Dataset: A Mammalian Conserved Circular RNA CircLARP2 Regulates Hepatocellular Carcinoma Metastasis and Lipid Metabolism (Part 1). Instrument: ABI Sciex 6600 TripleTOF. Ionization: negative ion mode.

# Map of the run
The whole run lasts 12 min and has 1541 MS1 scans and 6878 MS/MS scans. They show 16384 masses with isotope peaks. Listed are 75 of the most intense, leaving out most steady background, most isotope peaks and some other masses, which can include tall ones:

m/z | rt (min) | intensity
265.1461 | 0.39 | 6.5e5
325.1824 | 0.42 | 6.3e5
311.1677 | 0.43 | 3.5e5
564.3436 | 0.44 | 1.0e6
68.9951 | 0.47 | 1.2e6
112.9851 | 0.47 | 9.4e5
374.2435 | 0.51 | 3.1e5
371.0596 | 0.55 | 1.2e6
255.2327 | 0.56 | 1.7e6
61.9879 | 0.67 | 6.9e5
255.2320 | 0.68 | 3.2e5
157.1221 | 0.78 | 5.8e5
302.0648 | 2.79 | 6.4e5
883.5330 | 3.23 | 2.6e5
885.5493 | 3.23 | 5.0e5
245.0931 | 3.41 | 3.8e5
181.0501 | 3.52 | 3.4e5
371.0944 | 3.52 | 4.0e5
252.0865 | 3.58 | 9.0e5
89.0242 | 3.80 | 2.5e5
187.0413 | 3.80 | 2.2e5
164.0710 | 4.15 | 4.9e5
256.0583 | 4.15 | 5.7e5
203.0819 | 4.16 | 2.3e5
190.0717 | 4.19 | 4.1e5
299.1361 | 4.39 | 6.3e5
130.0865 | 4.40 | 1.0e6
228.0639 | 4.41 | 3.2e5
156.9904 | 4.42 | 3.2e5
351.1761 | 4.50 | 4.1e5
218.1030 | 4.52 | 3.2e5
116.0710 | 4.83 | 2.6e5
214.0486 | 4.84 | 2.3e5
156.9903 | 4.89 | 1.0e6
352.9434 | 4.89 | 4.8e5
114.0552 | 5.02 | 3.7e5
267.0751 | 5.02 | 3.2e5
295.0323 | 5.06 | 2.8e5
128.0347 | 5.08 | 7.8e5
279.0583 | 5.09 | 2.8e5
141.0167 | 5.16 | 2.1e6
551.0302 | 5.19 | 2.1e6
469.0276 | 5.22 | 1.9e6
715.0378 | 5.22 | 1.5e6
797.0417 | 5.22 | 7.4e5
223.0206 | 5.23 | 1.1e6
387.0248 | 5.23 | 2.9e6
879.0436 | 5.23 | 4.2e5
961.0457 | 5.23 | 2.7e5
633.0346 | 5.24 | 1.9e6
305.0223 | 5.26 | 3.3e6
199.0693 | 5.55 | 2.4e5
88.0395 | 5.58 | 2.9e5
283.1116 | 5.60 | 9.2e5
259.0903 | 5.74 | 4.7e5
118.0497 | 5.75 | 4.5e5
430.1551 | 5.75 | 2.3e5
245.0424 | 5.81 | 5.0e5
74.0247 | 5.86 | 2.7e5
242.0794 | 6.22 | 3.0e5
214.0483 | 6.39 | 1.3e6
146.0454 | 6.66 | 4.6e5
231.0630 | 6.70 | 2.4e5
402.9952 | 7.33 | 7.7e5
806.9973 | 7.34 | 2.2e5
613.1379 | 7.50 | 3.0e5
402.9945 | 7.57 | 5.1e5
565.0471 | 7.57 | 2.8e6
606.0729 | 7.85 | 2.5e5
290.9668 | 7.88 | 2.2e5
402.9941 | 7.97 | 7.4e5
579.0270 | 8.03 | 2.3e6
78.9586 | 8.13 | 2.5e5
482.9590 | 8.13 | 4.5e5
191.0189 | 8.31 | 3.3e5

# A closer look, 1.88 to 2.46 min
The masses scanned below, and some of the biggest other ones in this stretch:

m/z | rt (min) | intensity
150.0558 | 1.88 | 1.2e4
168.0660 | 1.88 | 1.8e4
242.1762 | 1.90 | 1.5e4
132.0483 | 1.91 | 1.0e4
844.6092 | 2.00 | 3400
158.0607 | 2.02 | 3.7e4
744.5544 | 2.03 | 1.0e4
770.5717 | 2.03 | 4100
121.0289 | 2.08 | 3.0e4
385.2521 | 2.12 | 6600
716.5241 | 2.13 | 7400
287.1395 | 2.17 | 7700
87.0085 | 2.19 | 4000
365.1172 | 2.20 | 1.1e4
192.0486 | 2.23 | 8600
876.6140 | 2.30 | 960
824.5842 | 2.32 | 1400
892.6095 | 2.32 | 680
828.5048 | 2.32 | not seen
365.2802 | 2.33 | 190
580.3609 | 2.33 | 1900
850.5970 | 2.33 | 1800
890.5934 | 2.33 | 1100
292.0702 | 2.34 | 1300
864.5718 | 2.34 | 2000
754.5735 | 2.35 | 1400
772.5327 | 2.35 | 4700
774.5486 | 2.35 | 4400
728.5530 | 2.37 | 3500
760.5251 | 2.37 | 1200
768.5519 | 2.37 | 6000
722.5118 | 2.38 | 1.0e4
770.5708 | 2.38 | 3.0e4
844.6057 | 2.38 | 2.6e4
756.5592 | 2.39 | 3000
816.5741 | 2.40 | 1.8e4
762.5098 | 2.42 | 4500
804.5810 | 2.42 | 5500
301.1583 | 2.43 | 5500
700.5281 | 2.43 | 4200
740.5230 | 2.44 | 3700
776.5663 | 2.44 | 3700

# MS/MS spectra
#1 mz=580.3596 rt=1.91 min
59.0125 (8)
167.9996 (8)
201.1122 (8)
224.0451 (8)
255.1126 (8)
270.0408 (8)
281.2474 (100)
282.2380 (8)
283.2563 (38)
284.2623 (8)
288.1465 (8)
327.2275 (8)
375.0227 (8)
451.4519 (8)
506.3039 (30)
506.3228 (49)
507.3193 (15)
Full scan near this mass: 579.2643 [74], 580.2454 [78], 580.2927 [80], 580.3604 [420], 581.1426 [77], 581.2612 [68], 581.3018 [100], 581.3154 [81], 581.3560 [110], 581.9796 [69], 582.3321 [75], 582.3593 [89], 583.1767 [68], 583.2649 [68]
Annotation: Ion formula probably C28H55NO9P-. A better scan would help confirm this.
Annotated peaks:
  59.0125 C2H3O2-
  201.1122 C10H17O4-
  281.2474 C18H33O2-
  288.1465 C13H22NO6-
  327.2275 C15H36O5P-
  506.3228 C25H49NO7P-

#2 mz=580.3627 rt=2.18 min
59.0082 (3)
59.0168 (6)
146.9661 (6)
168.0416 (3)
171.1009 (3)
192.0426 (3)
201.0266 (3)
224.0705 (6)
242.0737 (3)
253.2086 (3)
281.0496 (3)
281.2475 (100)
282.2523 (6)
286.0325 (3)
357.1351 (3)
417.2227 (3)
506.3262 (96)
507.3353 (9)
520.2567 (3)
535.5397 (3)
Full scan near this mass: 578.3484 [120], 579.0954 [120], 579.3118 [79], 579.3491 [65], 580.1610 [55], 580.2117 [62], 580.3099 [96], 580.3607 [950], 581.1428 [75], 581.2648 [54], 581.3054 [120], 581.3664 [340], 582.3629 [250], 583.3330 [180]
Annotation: A weak lead: LPC 18:1, C26H52NO7P, [M+CH3COO]-.
Annotated peaks:
  281.2475 C18H33O2-
  506.3262 C25H49NO7P-

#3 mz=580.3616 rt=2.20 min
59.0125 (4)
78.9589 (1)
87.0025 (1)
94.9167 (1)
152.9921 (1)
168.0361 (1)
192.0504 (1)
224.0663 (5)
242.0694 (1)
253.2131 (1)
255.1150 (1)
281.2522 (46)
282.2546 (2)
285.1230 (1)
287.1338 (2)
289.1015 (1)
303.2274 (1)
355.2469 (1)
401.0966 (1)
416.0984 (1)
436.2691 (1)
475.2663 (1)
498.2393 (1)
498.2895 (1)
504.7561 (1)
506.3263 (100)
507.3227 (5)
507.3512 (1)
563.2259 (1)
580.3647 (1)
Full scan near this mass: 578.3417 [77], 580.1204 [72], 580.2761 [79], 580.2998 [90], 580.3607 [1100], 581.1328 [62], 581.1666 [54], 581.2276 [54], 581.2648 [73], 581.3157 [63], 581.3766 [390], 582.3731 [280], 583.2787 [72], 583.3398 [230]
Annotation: Ion formula probably C28H55NO9P-. Likely class: Glycerophospholipids.
Annotated peaks:
  506.3263 C25H49NO7P-
  580.3647 C28H55NO9P- precursor

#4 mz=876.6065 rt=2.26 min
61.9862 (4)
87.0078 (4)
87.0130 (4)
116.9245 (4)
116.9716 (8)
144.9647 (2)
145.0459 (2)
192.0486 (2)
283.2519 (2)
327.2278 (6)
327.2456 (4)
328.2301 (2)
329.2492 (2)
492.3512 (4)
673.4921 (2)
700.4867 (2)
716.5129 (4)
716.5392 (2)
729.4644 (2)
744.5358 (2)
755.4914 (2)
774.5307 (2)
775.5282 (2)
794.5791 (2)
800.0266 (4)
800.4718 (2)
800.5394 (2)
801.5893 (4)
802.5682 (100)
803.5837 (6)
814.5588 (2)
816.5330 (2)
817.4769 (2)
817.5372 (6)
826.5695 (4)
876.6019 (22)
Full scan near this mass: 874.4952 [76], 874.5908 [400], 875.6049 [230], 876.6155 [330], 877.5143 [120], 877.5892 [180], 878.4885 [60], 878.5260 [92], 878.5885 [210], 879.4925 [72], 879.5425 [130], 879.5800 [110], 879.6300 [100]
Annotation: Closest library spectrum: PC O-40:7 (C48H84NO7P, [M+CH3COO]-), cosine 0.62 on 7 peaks; too weak to name it.

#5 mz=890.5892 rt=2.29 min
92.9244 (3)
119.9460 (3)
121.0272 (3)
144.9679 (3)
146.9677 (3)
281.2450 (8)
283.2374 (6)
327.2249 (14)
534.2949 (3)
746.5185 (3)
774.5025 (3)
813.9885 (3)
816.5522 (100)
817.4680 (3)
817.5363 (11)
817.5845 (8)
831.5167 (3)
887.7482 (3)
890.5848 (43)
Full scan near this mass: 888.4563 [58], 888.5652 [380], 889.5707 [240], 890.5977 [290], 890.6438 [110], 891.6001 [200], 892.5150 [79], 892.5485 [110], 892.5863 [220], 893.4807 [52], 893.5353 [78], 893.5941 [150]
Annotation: Likely the lipid PC 40:7 (C48H82NO8P, [M+CH3COO]-).
Annotated peaks:
  816.5522 C47H79NO8P-
  817.5363 C47H78O9P-
  890.5848 C50H85NO10P- precursor

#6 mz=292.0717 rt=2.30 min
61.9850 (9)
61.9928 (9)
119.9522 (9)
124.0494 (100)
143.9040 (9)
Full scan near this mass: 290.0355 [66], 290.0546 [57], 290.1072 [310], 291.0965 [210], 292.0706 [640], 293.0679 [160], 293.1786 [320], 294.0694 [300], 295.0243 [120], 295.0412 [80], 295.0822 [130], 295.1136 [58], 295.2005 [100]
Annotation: Ion formula probably C10H15ClN3O5-. This ion alone may not settle the call.

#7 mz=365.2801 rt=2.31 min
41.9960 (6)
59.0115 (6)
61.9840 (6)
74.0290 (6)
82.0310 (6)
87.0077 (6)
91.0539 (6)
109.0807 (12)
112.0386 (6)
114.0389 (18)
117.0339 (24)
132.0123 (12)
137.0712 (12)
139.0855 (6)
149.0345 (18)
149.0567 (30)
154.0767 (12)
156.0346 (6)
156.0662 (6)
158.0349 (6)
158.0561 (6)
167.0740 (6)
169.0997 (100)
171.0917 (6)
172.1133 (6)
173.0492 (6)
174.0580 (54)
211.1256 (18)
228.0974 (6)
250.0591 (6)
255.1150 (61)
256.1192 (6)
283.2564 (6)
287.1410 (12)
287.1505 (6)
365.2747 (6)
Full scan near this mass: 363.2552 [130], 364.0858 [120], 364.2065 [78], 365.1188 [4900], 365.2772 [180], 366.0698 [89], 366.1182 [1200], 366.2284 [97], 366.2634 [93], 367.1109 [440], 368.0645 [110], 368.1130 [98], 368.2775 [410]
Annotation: Fragments with one fitting formula: 87.0077 C3H3O3-, 82.0310 C4H4NO-. The spectrum may be mixed.

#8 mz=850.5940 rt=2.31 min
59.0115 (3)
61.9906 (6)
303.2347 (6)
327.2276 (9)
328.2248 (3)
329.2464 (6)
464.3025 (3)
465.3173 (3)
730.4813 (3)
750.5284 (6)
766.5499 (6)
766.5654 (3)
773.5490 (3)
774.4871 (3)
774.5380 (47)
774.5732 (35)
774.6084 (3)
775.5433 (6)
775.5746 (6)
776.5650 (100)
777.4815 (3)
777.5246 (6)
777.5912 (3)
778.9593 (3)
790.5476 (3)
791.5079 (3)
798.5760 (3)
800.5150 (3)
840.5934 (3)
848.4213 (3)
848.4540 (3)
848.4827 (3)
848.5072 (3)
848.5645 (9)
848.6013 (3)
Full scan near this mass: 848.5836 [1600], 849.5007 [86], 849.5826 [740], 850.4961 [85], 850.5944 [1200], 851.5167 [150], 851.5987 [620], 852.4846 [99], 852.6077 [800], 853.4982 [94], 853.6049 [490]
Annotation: The ion is C48H85NO9P-. A better scan would help confirm this.

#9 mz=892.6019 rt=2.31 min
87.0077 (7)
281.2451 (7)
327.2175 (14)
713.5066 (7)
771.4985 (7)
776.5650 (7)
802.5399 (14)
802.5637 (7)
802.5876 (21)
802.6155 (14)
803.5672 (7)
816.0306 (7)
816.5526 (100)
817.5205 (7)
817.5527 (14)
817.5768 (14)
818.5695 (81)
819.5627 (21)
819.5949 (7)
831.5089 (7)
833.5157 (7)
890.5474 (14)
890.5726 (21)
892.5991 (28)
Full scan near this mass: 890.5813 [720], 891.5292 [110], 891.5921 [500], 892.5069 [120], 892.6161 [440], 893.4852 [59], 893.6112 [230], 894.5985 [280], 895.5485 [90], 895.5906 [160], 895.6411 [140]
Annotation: A weak lead: PC 40:7, C48H82NO8P, [M+CH3COO]-. The selected precursor is its M+2 isotope peak.

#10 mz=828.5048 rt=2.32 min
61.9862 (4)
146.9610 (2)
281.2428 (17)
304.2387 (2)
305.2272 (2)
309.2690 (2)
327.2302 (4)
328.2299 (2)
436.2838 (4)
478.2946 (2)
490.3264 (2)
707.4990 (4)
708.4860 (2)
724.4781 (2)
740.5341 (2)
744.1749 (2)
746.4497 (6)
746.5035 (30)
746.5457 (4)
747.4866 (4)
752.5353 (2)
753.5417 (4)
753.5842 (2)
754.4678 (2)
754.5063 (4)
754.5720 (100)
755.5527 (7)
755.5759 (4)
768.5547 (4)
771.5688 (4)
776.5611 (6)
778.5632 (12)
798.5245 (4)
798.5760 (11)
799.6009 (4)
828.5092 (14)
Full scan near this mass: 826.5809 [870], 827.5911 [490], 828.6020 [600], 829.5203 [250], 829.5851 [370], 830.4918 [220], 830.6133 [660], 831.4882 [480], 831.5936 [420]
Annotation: Ion formula probably C41H74F3NO10P-. This ion alone may not settle the call. Much of the strong signal is not assigned to this ion.

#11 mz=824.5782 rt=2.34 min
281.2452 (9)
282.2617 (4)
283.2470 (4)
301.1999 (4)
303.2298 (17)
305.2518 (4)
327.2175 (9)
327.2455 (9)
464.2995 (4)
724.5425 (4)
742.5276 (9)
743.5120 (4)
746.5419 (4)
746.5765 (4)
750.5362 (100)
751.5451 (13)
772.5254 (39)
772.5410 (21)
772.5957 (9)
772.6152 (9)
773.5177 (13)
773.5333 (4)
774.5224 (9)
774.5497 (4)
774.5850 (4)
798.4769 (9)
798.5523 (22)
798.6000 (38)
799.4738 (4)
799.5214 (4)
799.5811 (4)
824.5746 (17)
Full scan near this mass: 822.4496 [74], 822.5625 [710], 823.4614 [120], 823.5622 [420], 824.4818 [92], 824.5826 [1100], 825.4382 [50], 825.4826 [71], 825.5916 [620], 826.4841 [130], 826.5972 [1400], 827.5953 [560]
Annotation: Ion formula probably C46H83NO9P-. Much of the strong signal is not assigned to this ion.

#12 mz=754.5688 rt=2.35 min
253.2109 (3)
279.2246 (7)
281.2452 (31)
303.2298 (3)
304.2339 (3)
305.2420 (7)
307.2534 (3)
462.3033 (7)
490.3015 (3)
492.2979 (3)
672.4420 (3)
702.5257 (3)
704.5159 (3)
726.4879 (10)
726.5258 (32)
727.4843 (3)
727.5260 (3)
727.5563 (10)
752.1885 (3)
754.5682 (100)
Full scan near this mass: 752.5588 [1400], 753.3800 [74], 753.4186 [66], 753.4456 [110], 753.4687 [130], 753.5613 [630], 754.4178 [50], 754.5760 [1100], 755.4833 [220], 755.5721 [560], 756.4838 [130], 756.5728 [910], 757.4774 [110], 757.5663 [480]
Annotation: Ion formula probably C43H81NO7P-. A better scan would help confirm this.

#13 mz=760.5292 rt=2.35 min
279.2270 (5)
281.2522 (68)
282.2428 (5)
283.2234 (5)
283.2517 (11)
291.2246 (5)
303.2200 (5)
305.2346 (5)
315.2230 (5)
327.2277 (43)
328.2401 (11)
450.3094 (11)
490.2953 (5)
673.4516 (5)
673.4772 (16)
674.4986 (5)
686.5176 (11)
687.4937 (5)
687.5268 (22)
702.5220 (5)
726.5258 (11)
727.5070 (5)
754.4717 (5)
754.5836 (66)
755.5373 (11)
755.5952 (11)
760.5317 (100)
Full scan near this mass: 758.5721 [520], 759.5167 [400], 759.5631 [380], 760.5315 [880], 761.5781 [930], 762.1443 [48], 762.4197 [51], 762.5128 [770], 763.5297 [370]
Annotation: The ion is C44H75NO7P-. A better scan would help confirm this.

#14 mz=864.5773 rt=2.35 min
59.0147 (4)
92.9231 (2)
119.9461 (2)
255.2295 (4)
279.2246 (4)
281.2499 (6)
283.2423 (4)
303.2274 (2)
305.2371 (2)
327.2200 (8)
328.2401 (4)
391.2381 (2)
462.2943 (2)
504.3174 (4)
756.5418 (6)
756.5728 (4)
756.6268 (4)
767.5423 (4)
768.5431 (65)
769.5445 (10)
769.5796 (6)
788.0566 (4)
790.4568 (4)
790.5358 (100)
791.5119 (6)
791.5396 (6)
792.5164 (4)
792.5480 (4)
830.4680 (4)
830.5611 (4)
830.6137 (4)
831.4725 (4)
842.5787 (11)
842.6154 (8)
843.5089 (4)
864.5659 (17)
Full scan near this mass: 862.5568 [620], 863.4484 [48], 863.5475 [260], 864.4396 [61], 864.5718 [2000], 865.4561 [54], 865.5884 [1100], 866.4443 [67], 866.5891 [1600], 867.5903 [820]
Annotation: The ion is C46H84NNaO10P-. This ion alone may not settle the call.
Annotated peaks:
  59.0147 C2H3O2-
  281.2499 C18H33O2-
  864.5659 C46H84NNaO10P- precursor

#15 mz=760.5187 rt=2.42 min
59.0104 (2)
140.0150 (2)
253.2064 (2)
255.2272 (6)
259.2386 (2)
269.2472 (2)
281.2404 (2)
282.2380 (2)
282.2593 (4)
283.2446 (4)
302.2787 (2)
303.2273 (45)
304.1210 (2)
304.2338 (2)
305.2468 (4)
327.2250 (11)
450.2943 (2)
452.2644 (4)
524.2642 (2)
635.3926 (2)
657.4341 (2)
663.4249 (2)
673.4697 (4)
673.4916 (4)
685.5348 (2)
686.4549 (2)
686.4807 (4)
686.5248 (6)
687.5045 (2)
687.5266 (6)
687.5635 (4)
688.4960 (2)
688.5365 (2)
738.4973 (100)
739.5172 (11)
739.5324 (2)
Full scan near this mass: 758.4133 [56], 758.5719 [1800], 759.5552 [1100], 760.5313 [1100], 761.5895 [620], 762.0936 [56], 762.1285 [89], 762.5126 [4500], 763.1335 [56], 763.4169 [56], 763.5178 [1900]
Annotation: The ion is C40H75NO10P-. This ion alone may not settle the call.

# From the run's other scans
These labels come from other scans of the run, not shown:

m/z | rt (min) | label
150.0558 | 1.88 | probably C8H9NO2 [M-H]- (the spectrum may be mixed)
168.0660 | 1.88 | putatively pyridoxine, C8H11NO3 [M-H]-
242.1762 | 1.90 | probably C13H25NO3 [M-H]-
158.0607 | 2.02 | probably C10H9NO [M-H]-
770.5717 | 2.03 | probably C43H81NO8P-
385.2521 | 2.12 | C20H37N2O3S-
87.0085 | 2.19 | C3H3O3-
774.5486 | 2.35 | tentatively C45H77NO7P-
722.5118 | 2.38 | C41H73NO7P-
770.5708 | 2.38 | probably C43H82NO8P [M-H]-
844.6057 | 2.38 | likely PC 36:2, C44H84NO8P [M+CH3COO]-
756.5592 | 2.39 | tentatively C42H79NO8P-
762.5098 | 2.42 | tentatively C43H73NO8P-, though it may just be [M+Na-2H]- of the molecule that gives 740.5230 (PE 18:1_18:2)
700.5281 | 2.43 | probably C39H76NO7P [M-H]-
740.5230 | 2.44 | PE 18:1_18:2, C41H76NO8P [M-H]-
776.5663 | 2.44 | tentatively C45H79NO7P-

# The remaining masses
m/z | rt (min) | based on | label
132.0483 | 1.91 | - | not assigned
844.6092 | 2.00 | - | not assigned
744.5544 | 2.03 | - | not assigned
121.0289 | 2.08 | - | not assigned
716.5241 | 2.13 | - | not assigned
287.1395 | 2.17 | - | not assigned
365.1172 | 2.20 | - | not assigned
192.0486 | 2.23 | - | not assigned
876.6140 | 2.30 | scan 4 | not assigned
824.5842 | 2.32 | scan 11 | tentatively C46H83NO9P- (the spectrum may be mixed)
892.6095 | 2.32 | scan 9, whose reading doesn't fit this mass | not assigned
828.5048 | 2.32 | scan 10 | tentatively C41H74F3NO10P- (the spectrum may be mixed) (not in the survey scan, so doubtful)
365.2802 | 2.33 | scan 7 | not assigned
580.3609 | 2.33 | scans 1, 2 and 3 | tentatively LPC 18:1, C26H52NO7P [M+CH3COO]-
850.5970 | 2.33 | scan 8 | probably C48H85NO9P-
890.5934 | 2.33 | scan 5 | likely PC 40:7, C48H82NO8P [M+CH3COO]-
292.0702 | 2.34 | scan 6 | tentatively C10H15ClN3O5-
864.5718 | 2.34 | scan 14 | probably C46H84NNaO10P-
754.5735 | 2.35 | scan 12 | tentatively C43H81NO7P-
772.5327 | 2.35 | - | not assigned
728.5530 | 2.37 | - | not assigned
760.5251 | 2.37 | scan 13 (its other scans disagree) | probably C44H75NO7P-
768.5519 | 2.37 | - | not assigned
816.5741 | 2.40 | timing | probably [M+HCOO]- of the molecule that gives 770.5708 (C43H82NO8P)
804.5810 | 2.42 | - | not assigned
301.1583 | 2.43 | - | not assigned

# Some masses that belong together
- At 2.38 min, 2 masses probably come from one molecule, C43H82NO8P: 770.5708 [M-H]- and 816.5741 [M+HCOO]-.